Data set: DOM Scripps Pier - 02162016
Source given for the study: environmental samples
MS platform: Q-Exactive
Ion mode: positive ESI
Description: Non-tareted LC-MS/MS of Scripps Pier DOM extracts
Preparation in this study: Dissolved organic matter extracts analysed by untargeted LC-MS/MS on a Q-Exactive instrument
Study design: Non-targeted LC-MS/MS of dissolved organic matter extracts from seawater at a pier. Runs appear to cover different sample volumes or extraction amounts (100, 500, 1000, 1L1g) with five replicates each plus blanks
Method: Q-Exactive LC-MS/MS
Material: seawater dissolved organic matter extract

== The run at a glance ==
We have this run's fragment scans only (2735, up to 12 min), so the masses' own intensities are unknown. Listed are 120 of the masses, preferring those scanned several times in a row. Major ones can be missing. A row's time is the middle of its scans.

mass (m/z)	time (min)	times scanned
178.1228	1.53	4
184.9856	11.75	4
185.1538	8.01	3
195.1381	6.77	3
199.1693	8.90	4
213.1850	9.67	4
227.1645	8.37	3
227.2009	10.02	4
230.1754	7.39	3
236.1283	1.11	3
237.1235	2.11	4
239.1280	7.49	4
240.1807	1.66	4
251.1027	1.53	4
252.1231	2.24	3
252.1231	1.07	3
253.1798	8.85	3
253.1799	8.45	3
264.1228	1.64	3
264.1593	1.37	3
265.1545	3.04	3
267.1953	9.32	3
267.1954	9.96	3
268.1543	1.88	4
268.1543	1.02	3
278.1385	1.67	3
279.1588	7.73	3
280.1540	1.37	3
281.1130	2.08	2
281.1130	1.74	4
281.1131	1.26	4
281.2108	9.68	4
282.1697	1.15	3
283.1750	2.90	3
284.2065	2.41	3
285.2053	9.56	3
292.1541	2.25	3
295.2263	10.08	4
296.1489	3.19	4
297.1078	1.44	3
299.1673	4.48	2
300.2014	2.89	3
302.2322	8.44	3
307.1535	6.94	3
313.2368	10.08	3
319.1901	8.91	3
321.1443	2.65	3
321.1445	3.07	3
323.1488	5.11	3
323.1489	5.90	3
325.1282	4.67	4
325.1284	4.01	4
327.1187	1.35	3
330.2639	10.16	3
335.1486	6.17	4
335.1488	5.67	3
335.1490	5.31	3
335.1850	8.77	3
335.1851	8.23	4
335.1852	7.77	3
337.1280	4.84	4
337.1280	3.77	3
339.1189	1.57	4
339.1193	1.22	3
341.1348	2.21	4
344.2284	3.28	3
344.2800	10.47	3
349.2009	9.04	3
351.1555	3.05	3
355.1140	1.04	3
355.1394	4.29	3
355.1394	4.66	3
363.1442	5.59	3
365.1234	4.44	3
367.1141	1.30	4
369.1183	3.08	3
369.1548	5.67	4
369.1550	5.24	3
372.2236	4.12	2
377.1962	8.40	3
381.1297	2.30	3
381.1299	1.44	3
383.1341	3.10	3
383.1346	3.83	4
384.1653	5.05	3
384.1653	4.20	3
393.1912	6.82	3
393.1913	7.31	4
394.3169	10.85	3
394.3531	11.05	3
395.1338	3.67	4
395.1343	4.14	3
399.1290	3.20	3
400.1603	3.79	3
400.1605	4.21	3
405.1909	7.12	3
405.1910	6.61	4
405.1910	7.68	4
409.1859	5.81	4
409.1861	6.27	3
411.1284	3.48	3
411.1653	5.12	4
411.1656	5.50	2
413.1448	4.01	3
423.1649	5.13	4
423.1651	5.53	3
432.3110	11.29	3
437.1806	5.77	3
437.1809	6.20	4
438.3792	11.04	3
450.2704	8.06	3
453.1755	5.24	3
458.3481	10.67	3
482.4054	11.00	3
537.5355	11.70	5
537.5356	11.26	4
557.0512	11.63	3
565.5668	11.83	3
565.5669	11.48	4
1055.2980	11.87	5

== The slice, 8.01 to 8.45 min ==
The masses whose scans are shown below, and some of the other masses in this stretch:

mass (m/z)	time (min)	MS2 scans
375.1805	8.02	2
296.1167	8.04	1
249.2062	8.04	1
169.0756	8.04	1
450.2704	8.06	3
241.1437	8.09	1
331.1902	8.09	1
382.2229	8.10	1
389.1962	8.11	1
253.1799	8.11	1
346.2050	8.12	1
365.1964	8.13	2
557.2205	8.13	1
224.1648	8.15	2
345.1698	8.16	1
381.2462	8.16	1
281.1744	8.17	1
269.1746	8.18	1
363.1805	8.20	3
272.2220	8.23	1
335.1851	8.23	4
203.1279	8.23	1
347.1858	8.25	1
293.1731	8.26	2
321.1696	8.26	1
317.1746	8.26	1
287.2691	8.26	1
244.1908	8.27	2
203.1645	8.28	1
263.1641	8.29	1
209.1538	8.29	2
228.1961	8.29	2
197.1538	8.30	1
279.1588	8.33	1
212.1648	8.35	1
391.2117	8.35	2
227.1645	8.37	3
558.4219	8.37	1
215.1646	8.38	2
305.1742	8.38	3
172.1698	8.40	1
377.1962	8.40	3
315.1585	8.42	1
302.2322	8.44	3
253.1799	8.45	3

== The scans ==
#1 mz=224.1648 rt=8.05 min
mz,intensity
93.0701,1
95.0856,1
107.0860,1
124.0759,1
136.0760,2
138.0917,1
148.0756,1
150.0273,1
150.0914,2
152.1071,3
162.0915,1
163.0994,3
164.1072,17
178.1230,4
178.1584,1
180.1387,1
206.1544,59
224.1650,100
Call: Composition C13H22NO2+; not identified further. Confidence 1.00.
Peaks: 152.1071 = C9H14NO+ loss of C4H8O; 164.1072 = C10H14NO+ loss of C3H8O; 178.1230 = C11H16NO+ loss of C2H6O; 206.1544 = C13H20NO+ loss of H2O; 224.1650 = precursor

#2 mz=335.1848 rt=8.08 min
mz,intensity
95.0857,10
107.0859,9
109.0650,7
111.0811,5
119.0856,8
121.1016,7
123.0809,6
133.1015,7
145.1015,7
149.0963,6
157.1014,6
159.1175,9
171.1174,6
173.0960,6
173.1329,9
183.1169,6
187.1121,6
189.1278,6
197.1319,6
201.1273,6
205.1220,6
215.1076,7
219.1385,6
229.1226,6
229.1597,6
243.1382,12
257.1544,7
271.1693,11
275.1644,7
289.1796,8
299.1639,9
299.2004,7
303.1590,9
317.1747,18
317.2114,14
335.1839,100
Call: Composition C19H27O5+; not identified further. Confidence 1.00.
Peaks: 95.0857 = C7H11+; 107.0859 = C8H11+; 109.0650 = C7H9O+; 111.0811 = C7H11O+; 119.0856 = C9H11+; 121.1016 = C9H13+; 123.0809 = C8H11O+; 133.1015 = C10H13+; 145.1015 = C11H13+; 149.0963 = C10H13O+; 157.1014 = C12H13+; 159.1175 = C12H15+; 171.1174 = C13H15+; 173.0960 = C12H13O+; 173.1329 = C13H17+; 183.1169 = C14H15+; 187.1121 = C13H15O+; 189.1278 = C13H17O+; 197.1319 = C15H17+; 201.1273 = C14H17O+; 205.1220 = C13H17O2+; 215.1076 = C14H15O2+; 219.1385 = C14H19O2+; 229.1226 = C15H17O2+; 229.1597 = C16H21O+; 243.1382 = C16H19O2+ loss of C3H8O3; 257.1544 = C17H21O2+ loss of C2H6O3; 271.1693 = C18H23O2+ loss of CH2O2 + H2O; 275.1644 = C17H23O3+ loss of C2H4O2; 289.1796 = C18H25O3+ loss of CH2O2; 299.1639 = C19H23O3+ loss of 2 H2O; 303.1590 = C18H23O4+ loss of CH4O; 317.1747 = C19H25O4+ loss of H2O; 335.1839 = precursor

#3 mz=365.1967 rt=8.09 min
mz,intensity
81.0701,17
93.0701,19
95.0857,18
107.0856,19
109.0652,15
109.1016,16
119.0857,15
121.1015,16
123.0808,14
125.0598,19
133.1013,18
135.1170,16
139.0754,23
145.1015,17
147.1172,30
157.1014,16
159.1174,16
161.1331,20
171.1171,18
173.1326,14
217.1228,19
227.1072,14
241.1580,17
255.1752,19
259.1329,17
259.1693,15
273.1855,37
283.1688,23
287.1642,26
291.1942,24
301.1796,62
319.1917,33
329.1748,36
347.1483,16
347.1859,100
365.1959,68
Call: Composition C20H29O6+; not identified further. Confidence 1.00.
Peaks: 81.0701 = C6H9+; 93.0701 = C7H9+; 95.0857 = C7H11+; 107.0856 = C8H11+; 109.0652 = C7H9O+; 109.1016 = C8H13+; 119.0857 = C9H11+; 121.1015 = C9H13+; 123.0808 = C8H11O+; 125.0598 = C7H9O2+; 133.1013 = C10H13+; 135.1170 = C10H15+; 139.0754 = C8H11O2+; 145.1015 = C11H13+; 147.1172 = C11H15+; 157.1014 = C12H13+; 159.1174 = C12H15+; 161.1331 = C12H17+; 171.1171 = C13H15+; 173.1326 = C13H17+; 217.1228 = C14H17O2+; 255.1752 = C18H23O+; 259.1329 = C16H19O3+; 259.1693 = C17H23O2+; 273.1855 = C18H25O2+ loss of C2H4O4; 283.1688 = C19H23O2+; 287.1642 = C18H23O3+ loss of C2H6O3; 301.1796 = C19H25O3+ loss of CH2O2 + H2O; 319.1917 = C19H27O4+ loss of CH2O2; 329.1748 = C20H25O4+ loss of 2 H2O; 347.1859 = C20H27O5+ loss of H2O; 365.1959 = precursor

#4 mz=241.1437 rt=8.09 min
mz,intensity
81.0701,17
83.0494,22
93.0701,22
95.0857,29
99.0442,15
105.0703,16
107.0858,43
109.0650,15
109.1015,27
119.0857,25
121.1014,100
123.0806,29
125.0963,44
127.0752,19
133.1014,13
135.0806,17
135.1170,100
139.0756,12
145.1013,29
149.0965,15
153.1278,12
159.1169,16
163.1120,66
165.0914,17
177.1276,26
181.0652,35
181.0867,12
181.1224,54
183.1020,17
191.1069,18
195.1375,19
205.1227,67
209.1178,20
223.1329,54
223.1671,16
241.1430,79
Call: Likely formula C13H20O4 ([M+H]+, ion C13H21O4+). Confidence 0.95.
Peaks: 81.0701 = C6H9+; 83.0494 = C5H7O+; 93.0701 = C7H9+; 95.0857 = C7H11+; 99.0442 = C5H7O2+; 105.0703 = C8H9+; 107.0858 = C8H11+; 109.0650 = C7H9O+; 109.1015 = C8H13+; 119.0857 = C9H11+; 121.1014 = C9H13+; 123.0806 = C8H11O+; 125.0963 = C8H13O+; 127.0752 = C7H11O2+; 133.1014 = C10H13+; 135.0806 = C9H11O+; 135.1170 = C10H15+; 139.0756 = C8H11O2+; 145.1013 = C11H13+; 149.0965 = C10H13O+ loss of C3H8O3; 153.1278 = C10H17O+ loss of C3H4O3; 159.1169 = C12H15+; 163.1120 = C11H15O+ loss of C2H6O3; 165.0914 = C10H13O2+ loss of C3H8O2; 177.1276 = C12H17O+ loss of CH2O2 + H2O; 181.0867 = C10H13O3+ loss of C3H8O; 181.1224 = C11H17O2+ loss of C2H4O2; 183.1020 = C10H15O3+ loss of C3H6O; 191.1069 = C12H15O2+; 195.1375 = C12H19O2+ loss of CH2O2; 205.1227 = C13H17O2+ loss of 2 H2O; 209.1178 = C12H17O3+ loss of CH4O; 223.1329 = C13H19O3+ loss of H2O; 241.1430 = precursor

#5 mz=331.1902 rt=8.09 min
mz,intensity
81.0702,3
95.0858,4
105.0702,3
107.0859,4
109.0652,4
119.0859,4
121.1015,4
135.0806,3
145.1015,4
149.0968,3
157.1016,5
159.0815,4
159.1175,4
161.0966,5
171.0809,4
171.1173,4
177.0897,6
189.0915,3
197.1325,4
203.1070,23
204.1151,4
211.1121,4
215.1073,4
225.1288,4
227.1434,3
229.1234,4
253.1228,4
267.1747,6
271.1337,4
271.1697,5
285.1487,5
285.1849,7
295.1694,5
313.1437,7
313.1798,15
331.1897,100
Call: Composition C20H27O4+; not identified further. Confidence 0.98.
Peaks: 81.0702 = C6H9+; 95.0858 = C7H11+; 105.0702 = C8H9+; 107.0859 = C8H11+; 109.0652 = C7H9O+; 119.0859 = C9H11+; 121.1015 = C9H13+; 135.0806 = C9H11O+; 145.1015 = C11H13+; 149.0968 = C10H13O+; 157.1016 = C12H13+; 159.0815 = C11H11O+; 159.1175 = C12H15+; 161.0966 = C11H13O+; 171.0809 = C12H11O+; 171.1173 = C13H15+; 189.0915 = C12H13O2+; 197.1325 = C15H17+; 203.1070 = C13H15O2+; 204.1151 = C13H16O2+•; 211.1121 = C15H15O+; 215.1073 = C14H15O2+; 225.1288 = C16H17O+; 227.1434 = C16H19O+; 229.1234 = C15H17O2+; 253.1228 = C17H17O2+; 267.1747 = C19H23O+ loss of CH2O2 + H2O; 271.1337 = C17H19O3+ loss of C3H8O; 271.1697 = C18H23O2+ loss of C2H4O2; 285.1487 = C18H21O3+ loss of C2H6O; 285.1849 = C19H25O2+ loss of CH2O2; 295.1694 = C20H23O2+ loss of 2 H2O; 313.1798 = C20H25O3+ loss of H2O; 331.1897 = precursor

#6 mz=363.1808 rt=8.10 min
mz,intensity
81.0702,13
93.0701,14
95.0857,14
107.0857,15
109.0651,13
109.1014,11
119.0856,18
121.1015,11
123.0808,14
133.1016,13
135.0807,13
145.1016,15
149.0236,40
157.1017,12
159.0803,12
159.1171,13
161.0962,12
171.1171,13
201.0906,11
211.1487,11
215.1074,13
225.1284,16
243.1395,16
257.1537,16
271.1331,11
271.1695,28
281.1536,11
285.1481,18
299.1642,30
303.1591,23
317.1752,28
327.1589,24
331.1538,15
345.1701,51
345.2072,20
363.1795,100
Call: Likely formula C20H26O6 ([M+H]+, ion C20H27O6+). Confidence 0.71.
Peaks: 81.0702 = C6H9+; 93.0701 = C7H9+; 95.0857 = C7H11+; 107.0857 = C8H11+; 109.0651 = C7H9O+; 109.1014 = C8H13+; 119.0856 = C9H11+; 121.1015 = C9H13+; 123.0808 = C8H11O+; 133.1016 = C10H13+; 135.0807 = C9H11O+; 145.1016 = C11H13+; 149.0236 = C8H5O3+; 157.1017 = C12H13+; 159.0803 = C11H11O+; 159.1171 = C12H15+; 161.0962 = C11H13O+; 171.1171 = C13H15+; 201.0906 = C13H13O2+; 211.1487 = C16H19+; 215.1074 = C14H15O2+; 225.1284 = C16H17O+; 257.1537 = C17H21O2+; 271.1331 = C17H19O3+ loss of C3H8O3; 271.1695 = C18H23O2+ loss of C2H4O4; 281.1536 = C19H21O2+; 285.1481 = C18H21O3+ loss of C2H6O3; 299.1642 = C19H23O3+ loss of CH2O2 + H2O; 303.1591 = C18H23O4+ loss of C2H4O2; 317.1752 = C19H25O4+ loss of CH2O2; 327.1589 = C20H23O4+ loss of 2 H2O; 331.1538 = C19H23O5+ loss of CH4O; 345.1701 = C20H25O5+ loss of H2O; 363.1795 = precursor

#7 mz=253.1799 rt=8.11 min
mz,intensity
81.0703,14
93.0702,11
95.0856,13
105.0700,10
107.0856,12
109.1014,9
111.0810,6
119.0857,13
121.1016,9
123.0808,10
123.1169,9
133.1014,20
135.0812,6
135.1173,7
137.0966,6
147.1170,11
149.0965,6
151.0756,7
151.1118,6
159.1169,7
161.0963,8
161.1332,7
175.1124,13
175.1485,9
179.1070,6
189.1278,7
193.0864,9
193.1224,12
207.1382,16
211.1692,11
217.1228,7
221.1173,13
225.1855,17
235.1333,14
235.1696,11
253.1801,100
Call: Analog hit: 5-hydroxyculmorin | CC1(C)C(O)CCC2(C)C3C(O)CC2(C)C(O)C31 | [M+H-2H2O]+ | delta +34.0055 | +H2O2. That gives C15H25O3+. The formula is firmer than the structure.
Peaks: 81.0703 = C6H9+; 93.0702 = C7H9+; 95.0856 = C7H11+; 105.0700 = C8H9+; 107.0856 = C8H11+; 109.1014 = C8H13+; 111.0810 = C7H11O+; 119.0857 = C9H11+; 121.1016 = C9H13+; 123.0808 = C8H11O+; 123.1169 = C9H15+; 133.1014 = C10H13+; 135.0812 = C9H11O+; 135.1173 = C10H15+; 137.0966 = C9H13O+; 147.1170 = C11H15+; 149.0965 = C10H13O+; 151.0756 = C9H11O2+; 159.1169 = C12H15+; 161.1332 = C12H17+ loss of C3H8O3; 175.1485 = C13H19+ loss of C2H6O3; 179.1070 = C11H15O2+ loss of C4H10O; 193.1224 = C12H17O2+ loss of C3H8O; 207.1382 = C13H19O2+ loss of C2H6O; 211.1692 = C13H23O2+ loss of C2H2O; 225.1855 = C14H25O2+ loss of CO; 235.1696 = C15H23O2+ loss of H2O; 253.1801 = precursor

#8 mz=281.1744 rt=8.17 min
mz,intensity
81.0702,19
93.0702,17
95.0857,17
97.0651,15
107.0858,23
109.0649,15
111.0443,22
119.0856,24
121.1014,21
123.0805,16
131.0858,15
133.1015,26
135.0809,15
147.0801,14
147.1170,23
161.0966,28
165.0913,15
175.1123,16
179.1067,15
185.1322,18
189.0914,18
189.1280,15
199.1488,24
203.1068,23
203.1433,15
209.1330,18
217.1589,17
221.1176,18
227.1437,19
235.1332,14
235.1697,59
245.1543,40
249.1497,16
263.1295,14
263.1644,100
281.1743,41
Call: Composition C16H25O4+; not identified further. Confidence 1.00.
Peaks: 81.0702 = C6H9+; 93.0702 = C7H9+; 95.0857 = C7H11+; 97.0651 = C6H9O+; 107.0858 = C8H11+; 109.0649 = C7H9O+; 111.0443 = C6H7O2+; 119.0856 = C9H11+; 121.1014 = C9H13+; 123.0805 = C8H11O+; 131.0858 = C10H11+; 133.1015 = C10H13+; 135.0809 = C9H11O+; 147.0801 = C10H11O+; 147.1170 = C11H15+; 161.0966 = C11H13O+; 165.0913 = C10H13O2+; 175.1123 = C12H15O+; 179.1067 = C11H15O2+; 185.1322 = C14H17+; 189.1280 = C13H17O+ loss of C3H8O3; 199.1488 = C15H19+; 203.1068 = C13H15O2+; 203.1433 = C14H19O+ loss of C2H6O3; 209.1330 = C16H17+; 217.1589 = C15H21O+ loss of CH2O2 + H2O; 221.1176 = C13H17O3+ loss of C3H8O; 227.1437 = C16H19O+ loss of 3 H2O; 235.1332 = C14H19O3+ loss of C2H6O; 235.1697 = C15H23O2+ loss of CH2O2; 245.1543 = C16H21O2+ loss of 2 H2O; 249.1497 = C15H21O3+ loss of CH4O; 263.1644 = C16H23O3+ loss of H2O; 281.1743 = precursor

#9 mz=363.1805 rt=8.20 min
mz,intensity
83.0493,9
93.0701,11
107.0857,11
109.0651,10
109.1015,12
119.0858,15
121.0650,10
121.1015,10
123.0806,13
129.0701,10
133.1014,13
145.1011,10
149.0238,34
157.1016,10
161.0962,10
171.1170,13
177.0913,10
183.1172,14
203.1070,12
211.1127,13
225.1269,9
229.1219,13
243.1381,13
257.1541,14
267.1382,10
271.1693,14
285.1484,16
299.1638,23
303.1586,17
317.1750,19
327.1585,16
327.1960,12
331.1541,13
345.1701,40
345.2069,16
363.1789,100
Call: Likely formula C20H26O6 ([M+H]+, ion C20H27O6+). Confidence 0.93.
Peaks: 83.0493 = C5H7O+; 93.0701 = C7H9+; 107.0857 = C8H11+; 109.0651 = C7H9O+; 109.1015 = C8H13+; 119.0858 = C9H11+; 121.0650 = C8H9O+; 121.1015 = C9H13+; 123.0806 = C8H11O+; 129.0701 = C10H9+; 133.1014 = C10H13+; 145.1011 = C11H13+; 149.0238 = C8H5O3+; 157.1016 = C12H13+; 161.0962 = C11H13O+; 171.1170 = C13H15+; 177.0913 = C11H13O2+; 183.1172 = C14H15+; 203.1070 = C13H15O2+; 211.1127 = C15H15O+; 225.1269 = C16H17O+; 229.1219 = C15H17O2+; 243.1381 = C16H19O2+; 257.1541 = C17H21O2+; 267.1382 = C18H19O2+; 271.1693 = C18H23O2+ loss of C2H4O4; 285.1484 = C18H21O3+ loss of C2H6O3; 299.1638 = C19H23O3+ loss of CH2O2 + H2O; 303.1586 = C18H23O4+ loss of C2H4O2; 317.1750 = C19H25O4+ loss of CH2O2; 327.1585 = C20H23O4+ loss of 2 H2O; 331.1541 = C19H23O5+ loss of CH4O; 345.1701 = C20H25O5+ loss of H2O; 363.1789 = precursor

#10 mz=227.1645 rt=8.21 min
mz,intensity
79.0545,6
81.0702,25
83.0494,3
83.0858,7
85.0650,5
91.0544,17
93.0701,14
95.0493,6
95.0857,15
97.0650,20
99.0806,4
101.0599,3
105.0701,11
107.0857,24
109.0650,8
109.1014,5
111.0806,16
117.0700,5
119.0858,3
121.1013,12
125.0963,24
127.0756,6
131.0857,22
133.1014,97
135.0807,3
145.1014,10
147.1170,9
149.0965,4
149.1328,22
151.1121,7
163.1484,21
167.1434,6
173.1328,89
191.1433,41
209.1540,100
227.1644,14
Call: Composition C13H23O3+; not identified further. Confidence 1.00.
Peaks: 79.0545 = C6H7+; 81.0702 = C6H9+; 83.0858 = C6H11+; 85.0650 = C5H9O+; 91.0544 = C7H7+; 93.0701 = C7H9+; 95.0493 = C6H7O+; 95.0857 = C7H11+; 97.0650 = C6H9O+; 99.0806 = C6H11O+; 105.0701 = C8H9+; 107.0857 = C8H11+; 109.0650 = C7H9O+; 109.1014 = C8H13+; 111.0806 = C7H11O+; 117.0700 = C9H9+; 121.1013 = C9H13+; 125.0963 = C8H13O+; 127.0756 = C7H11O2+; 131.0857 = C10H11+; 133.1014 = C10H13+; 145.1014 = C11H13+; 147.1170 = C11H15+; 149.0965 = C10H13O+; 149.1328 = C11H17+ loss of C2H6O3; 151.1121 = C10H15O+ loss of C3H8O2; 163.1484 = C12H19+ loss of CH2O2 + H2O; 167.1434 = C11H19O+ loss of C2H4O2; 173.1328 = C13H17+ loss of 3 H2O; 191.1433 = C13H19O+ loss of 2 H2O; 209.1540 = C13H21O2+ loss of H2O; 227.1644 = precursor

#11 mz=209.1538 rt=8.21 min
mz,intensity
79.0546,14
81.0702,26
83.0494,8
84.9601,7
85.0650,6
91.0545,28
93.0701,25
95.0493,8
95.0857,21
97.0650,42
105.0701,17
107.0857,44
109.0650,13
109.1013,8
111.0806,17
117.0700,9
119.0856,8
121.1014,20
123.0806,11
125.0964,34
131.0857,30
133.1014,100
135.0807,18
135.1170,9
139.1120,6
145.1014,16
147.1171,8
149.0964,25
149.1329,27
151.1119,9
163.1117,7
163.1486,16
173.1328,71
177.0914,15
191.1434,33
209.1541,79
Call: Composition C13H21O2+; not identified further. May be an in-source fragment. Confidence 1.00.
Peaks: 79.0546 = C6H7+; 81.0702 = C6H9+; 83.0494 = C5H7O+; 85.0650 = C5H9O+; 91.0545 = C7H7+; 93.0701 = C7H9+; 95.0493 = C6H7O+; 95.0857 = C7H11+; 97.0650 = C6H9O+; 105.0701 = C8H9+; 107.0857 = C8H11+; 109.0650 = C7H9O+; 109.1013 = C8H13+; 111.0806 = C7H11O+ loss of C6H10O; 119.0856 = C9H11+ loss of C4H10O2; 121.1014 = C9H13+ loss of C4H8O2; 123.0806 = C8H11O+ loss of C5H10O; 125.0964 = C8H13O+ loss of C5H8O; 131.0857 = C10H11+; 133.1014 = C10H13+ loss of C3H8O2; 135.0807 = C9H11O+ loss of C4H10O; 135.1170 = C10H15+ loss of C3H6O2; 139.1120 = C9H15O+ loss of C4H6O; 145.1014 = C11H13+; 147.1171 = C11H15+ loss of C2H6O2; 149.0964 = C10H13O+ loss of C3H8O; 149.1329 = C11H17+ loss of C2H4O2; 151.1119 = C10H15O+ loss of C3H6O; 163.1117 = C11H15O+ loss of C2H6O; 163.1486 = C12H19+ loss of CH2O2; 173.1328 = C13H17+ loss of 2 H2O; 191.1434 = C13H19O+ loss of H2O; 209.1541 = precursor

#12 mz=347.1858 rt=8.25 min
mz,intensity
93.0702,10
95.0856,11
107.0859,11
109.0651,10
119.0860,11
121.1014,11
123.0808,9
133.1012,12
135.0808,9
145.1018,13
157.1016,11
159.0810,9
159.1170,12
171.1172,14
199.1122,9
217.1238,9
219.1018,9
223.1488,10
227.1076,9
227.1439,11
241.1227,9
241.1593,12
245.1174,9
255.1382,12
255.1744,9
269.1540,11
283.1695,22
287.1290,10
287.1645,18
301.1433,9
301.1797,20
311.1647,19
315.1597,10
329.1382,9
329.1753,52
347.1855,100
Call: Composition C20H27O5+; not identified further. Confidence 1.00.
Peaks: 93.0702 = C7H9+; 95.0856 = C7H11+; 107.0859 = C8H11+; 109.0651 = C7H9O+; 119.0860 = C9H11+; 121.1014 = C9H13+; 123.0808 = C8H11O+; 133.1012 = C10H13+; 135.0808 = C9H11O+; 145.1018 = C11H13+; 157.1016 = C12H13+; 159.0810 = C11H11O+; 159.1170 = C12H15+; 171.1172 = C13H15+; 199.1122 = C14H15O+; 219.1018 = C13H15O3+; 223.1488 = C17H19+; 227.1076 = C15H15O2+; 227.1439 = C16H19O+; 241.1227 = C16H17O2+; 241.1593 = C17H21O+; 245.1174 = C15H17O3+; 255.1382 = C17H19O2+ loss of C3H8O3; 255.1744 = C18H23O+ loss of C2H4O4; 269.1540 = C18H21O2+ loss of C2H6O3; 283.1695 = C19H23O2+ loss of CH2O2 + H2O; 287.1290 = C17H19O4+ loss of C3H8O; 287.1645 = C18H23O3+ loss of C2H4O2; 301.1433 = C18H21O4+ loss of C2H6O; 301.1797 = C19H25O3+ loss of CH2O2; 311.1647 = C20H23O3+ loss of 2 H2O; 315.1597 = C19H23O4+ loss of CH4O; 329.1753 = C20H25O4+ loss of H2O; 347.1855 = precursor

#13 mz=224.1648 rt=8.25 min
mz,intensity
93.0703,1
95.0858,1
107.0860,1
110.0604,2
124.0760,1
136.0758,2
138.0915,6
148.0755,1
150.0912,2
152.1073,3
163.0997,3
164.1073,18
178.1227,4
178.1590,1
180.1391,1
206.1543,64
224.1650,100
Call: Likely formula C13H21NO2 ([M+H]+, ion C13H22NO2+). Confidence 0.85.
Peaks: 138.0915 = C8H12NO+ loss of C5H10O; 152.1073 = C9H14NO+ loss of C4H8O; 164.1073 = C10H14NO+ loss of C3H8O; 178.1227 = C11H16NO+ loss of C2H6O; 206.1543 = C13H20NO+ loss of H2O; 224.1650 = precursor

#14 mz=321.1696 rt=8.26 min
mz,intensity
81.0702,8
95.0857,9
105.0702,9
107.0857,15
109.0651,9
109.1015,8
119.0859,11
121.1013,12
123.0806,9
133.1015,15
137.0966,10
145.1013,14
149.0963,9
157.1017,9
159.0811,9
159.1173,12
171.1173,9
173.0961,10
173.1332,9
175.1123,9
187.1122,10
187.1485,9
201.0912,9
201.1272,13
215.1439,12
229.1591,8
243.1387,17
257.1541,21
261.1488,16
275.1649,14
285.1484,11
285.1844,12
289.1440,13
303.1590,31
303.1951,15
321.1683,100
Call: Likely formula C18H24O5 ([M+H]+, ion C18H25O5+). Confidence 0.89.
Peaks: 81.0702 = C6H9+; 95.0857 = C7H11+; 105.0702 = C8H9+; 107.0857 = C8H11+; 109.0651 = C7H9O+; 109.1015 = C8H13+; 119.0859 = C9H11+; 121.1013 = C9H13+; 123.0806 = C8H11O+; 133.1015 = C10H13+; 137.0966 = C9H13O+; 145.1013 = C11H13+; 149.0963 = C10H13O+; 157.1017 = C12H13+; 159.0811 = C11H11O+; 159.1173 = C12H15+; 171.1173 = C13H15+; 173.0961 = C12H13O+; 173.1332 = C13H17+; 175.1123 = C12H15O+; 187.1122 = C13H15O+; 187.1485 = C14H19+; 201.0912 = C13H13O2+; 201.1272 = C14H17O+; 215.1439 = C15H19O+; 229.1591 = C16H21O+ loss of C2H4O4; 243.1387 = C16H19O2+ loss of C2H6O3; 257.1541 = C17H21O2+ loss of CH2O2 + H2O; 261.1488 = C16H21O3+ loss of C2H4O2; 275.1649 = C17H23O3+ loss of CH2O2; 285.1484 = C18H21O3+ loss of 2 H2O; 289.1440 = C17H21O4+ loss of CH4O; 303.1590 = C18H23O4+ loss of H2O; 321.1683 = precursor

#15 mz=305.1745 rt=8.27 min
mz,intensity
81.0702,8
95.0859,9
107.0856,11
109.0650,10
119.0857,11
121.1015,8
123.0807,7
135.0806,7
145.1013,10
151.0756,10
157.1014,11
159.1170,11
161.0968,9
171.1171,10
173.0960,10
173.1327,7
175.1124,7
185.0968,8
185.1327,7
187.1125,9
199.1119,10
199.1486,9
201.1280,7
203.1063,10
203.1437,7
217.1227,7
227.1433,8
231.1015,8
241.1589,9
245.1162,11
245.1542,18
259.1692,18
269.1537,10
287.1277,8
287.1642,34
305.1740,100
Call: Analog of parthenolide (C=C1C(=O)OC2C1CCC(C)=CCCC1(C)OC21); mass difference +56.0262, +C3H4O. Ion C18H25O4+, neutral C18H24O4. The scaffold is a hypothesis.
Peaks: 81.0702 = C6H9+; 95.0859 = C7H11+; 107.0856 = C8H11+; 109.0650 = C7H9O+; 119.0857 = C9H11+; 121.1015 = C9H13+; 123.0807 = C8H11O+; 135.0806 = C9H11O+; 145.1013 = C11H13+; 151.0756 = C9H11O2+; 157.1014 = C12H13+; 159.1170 = C12H15+; 161.0968 = C11H13O+; 171.1171 = C13H15+; 173.0960 = C12H13O+; 175.1124 = C12H15O+; 185.0968 = C13H13O+; 185.1327 = C14H17+; 187.1125 = C13H15O+; 199.1119 = C14H15O+; 201.1280 = C14H17O+; 203.1063 = C13H15O2+; 203.1437 = C14H19O+; 217.1227 = C14H17O2+ loss of C4H8O2; 227.1433 = C16H19O+ loss of C2H6O3; 231.1015 = C14H15O3+ loss of C4H10O; 241.1589 = C17H21O+ loss of CH2O2 + H2O; 245.1542 = C16H21O2+ loss of C2H4O2; 259.1692 = C17H23O2+ loss of CH2O2; 269.1537 = C18H21O2+ loss of 2 H2O; 287.1642 = C18H23O3+ loss of H2O; 305.1740 = precursor

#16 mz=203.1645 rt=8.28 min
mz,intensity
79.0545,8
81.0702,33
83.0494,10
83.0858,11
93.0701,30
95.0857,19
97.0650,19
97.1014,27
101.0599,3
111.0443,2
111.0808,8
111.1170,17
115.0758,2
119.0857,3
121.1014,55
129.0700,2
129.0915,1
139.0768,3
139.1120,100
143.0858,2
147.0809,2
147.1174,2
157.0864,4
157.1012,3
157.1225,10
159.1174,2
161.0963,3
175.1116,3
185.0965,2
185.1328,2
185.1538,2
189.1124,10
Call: Likely formula C11H22O3 ([M+H]+, ion C11H23O3+). Confidence 0.99. Likely class: Fatty Acyls.
Structure candidates for C11H22O3 [M+H]+, most likely first: 8-ethoxycarbonyloctanol, CCOC(=O)CCCCCCCCO: 0.24; none of these: 0.76
Peaks: 79.0545 = C6H7+; 81.0702 = C6H9+; 83.0494 = C5H7O+; 83.0858 = C6H11+; 93.0701 = C7H9+; 95.0857 = C7H11+; 97.0650 = C6H9O+; 97.1014 = C7H13+; 111.0808 = C7H11O+; 111.1170 = C8H15+ loss of C3H8O3; 121.1014 = C9H13+; 139.1120 = C9H15O+; 157.1225 = C9H17O2+ loss of C2H6O

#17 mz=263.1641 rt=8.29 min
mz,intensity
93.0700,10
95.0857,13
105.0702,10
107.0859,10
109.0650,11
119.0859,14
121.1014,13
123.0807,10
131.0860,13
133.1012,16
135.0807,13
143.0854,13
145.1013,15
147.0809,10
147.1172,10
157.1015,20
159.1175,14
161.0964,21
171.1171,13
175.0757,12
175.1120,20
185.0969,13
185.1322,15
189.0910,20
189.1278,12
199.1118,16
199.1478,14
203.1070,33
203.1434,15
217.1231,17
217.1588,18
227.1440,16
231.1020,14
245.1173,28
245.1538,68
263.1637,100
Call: Composition C16H23O3+; not identified further. Confidence 1.00.
Peaks: 93.0700 = C7H9+; 95.0857 = C7H11+; 105.0702 = C8H9+; 107.0859 = C8H11+; 109.0650 = C7H9O+; 119.0859 = C9H11+; 121.1014 = C9H13+; 123.0807 = C8H11O+; 131.0860 = C10H11+; 133.1012 = C10H13+; 135.0807 = C9H11O+; 143.0854 = C11H11+; 145.1013 = C11H13+; 147.0809 = C10H11O+; 147.1172 = C11H15+; 157.1015 = C12H13+; 159.1175 = C12H15+; 161.0964 = C11H13O+; 171.1171 = C13H15+ loss of C3H8O3; 175.0757 = C11H11O2+ loss of C5H12O; 175.1120 = C12H15O+ loss of C4H8O2; 185.0969 = C13H13O+; 185.1322 = C14H17+ loss of C2H6O3; 189.0910 = C12H13O2+ loss of C4H10O; 189.1278 = C13H17O+ loss of C3H6O2; 199.1118 = C14H15O+; 199.1478 = C15H19+ loss of CH2O2 + H2O; 203.1070 = C13H15O2+ loss of C3H8O; 203.1434 = C14H19O+ loss of C2H4O2; 217.1231 = C14H17O2+ loss of C2H6O; 217.1588 = C15H21O+ loss of CH2O2; 227.1440 = C16H19O+ loss of 2 H2O; 245.1538 = C16H21O2+ loss of H2O; 263.1637 = precursor

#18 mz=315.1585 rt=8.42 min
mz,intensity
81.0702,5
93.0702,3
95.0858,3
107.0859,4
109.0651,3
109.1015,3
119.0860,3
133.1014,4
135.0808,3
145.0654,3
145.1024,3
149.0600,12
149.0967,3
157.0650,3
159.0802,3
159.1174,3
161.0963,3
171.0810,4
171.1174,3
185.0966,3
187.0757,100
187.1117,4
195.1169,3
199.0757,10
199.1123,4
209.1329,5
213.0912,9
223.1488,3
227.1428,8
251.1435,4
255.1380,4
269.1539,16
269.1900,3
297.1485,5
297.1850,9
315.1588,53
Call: Composition C19H23O4+; not identified further. Confidence 1.00.
Peaks: 81.0702 = C6H9+; 107.0859 = C8H11+; 149.0600 = C9H9O2+; 187.0757 = C12H11O2+; 199.0757 = C13H11O2+; 209.1329 = C16H17+; 213.0912 = C14H13O2+; 227.1428 = C16H19O+ loss of C3H4O3; 255.1380 = C17H19O2+ loss of C2H4O2; 269.1539 = C18H21O2+ loss of CH2O2; 297.1485 = C19H21O3+ loss of H2O; 315.1588 = precursor

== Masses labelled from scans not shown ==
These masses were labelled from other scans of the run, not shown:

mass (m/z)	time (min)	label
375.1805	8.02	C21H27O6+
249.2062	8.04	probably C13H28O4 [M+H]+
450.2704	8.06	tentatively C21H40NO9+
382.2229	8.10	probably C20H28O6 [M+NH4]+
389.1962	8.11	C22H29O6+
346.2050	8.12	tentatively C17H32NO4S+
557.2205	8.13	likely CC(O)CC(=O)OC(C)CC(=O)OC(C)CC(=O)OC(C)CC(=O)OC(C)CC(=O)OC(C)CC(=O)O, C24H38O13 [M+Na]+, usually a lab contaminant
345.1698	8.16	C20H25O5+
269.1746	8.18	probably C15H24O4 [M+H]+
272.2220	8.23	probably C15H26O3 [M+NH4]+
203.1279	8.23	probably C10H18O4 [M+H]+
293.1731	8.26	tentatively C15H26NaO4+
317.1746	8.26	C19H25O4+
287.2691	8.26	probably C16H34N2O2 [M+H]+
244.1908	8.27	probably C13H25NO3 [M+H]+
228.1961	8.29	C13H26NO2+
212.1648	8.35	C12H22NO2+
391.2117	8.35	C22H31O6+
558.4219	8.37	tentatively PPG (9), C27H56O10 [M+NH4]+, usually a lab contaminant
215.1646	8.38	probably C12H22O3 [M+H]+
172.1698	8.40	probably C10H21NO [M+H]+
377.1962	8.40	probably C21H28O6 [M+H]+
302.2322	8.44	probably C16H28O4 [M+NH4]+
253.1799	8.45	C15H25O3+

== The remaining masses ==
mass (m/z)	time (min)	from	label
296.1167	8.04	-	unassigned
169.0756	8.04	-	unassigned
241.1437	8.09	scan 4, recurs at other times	probably C13H20O4 [M+H]+ (perhaps background, or a peak's tail)
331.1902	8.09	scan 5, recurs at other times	C20H27O4+ (perhaps background, or a peak's tail)
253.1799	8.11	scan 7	C15H25O3+
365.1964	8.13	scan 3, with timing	probably [M+H]+ of the molecule that gives 382.2229 (C20H28O6)
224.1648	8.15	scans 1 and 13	probably C13H21NO2 [M+H]+
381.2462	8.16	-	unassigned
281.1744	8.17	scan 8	C16H25O4+
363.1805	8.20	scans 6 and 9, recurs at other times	probably C20H26O6 [M+H]+ (perhaps background, or a peak's tail)
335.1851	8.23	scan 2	C19H27O5+
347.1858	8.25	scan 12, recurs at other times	C20H27O5+ (perhaps background, or a peak's tail)
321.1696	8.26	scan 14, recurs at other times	probably C18H24O5 [M+H]+ (perhaps background, or a peak's tail)
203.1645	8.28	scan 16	probably C11H22O3 [M+H]+
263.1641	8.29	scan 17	C16H23O3+
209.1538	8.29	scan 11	C13H21O2+
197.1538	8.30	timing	probably [M+H-H2O]+ of the molecule that gives 215.1646 (C12H22O3)
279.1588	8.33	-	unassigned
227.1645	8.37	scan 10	C13H23O3+
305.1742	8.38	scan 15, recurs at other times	C18H25O4+ (perhaps background, or a peak's tail)
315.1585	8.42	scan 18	C19H23O4+

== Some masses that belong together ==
- At 8.10 min, 2 masses probably come from one molecule, C20H28O6: 382.2229 [M+NH4]+ and 365.1964 [M+H]+.
- At 8.38 min, 2 masses probably come from one molecule, C12H22O3: 215.1646 [M+H]+ and 197.1538 [M+H-H2O]+.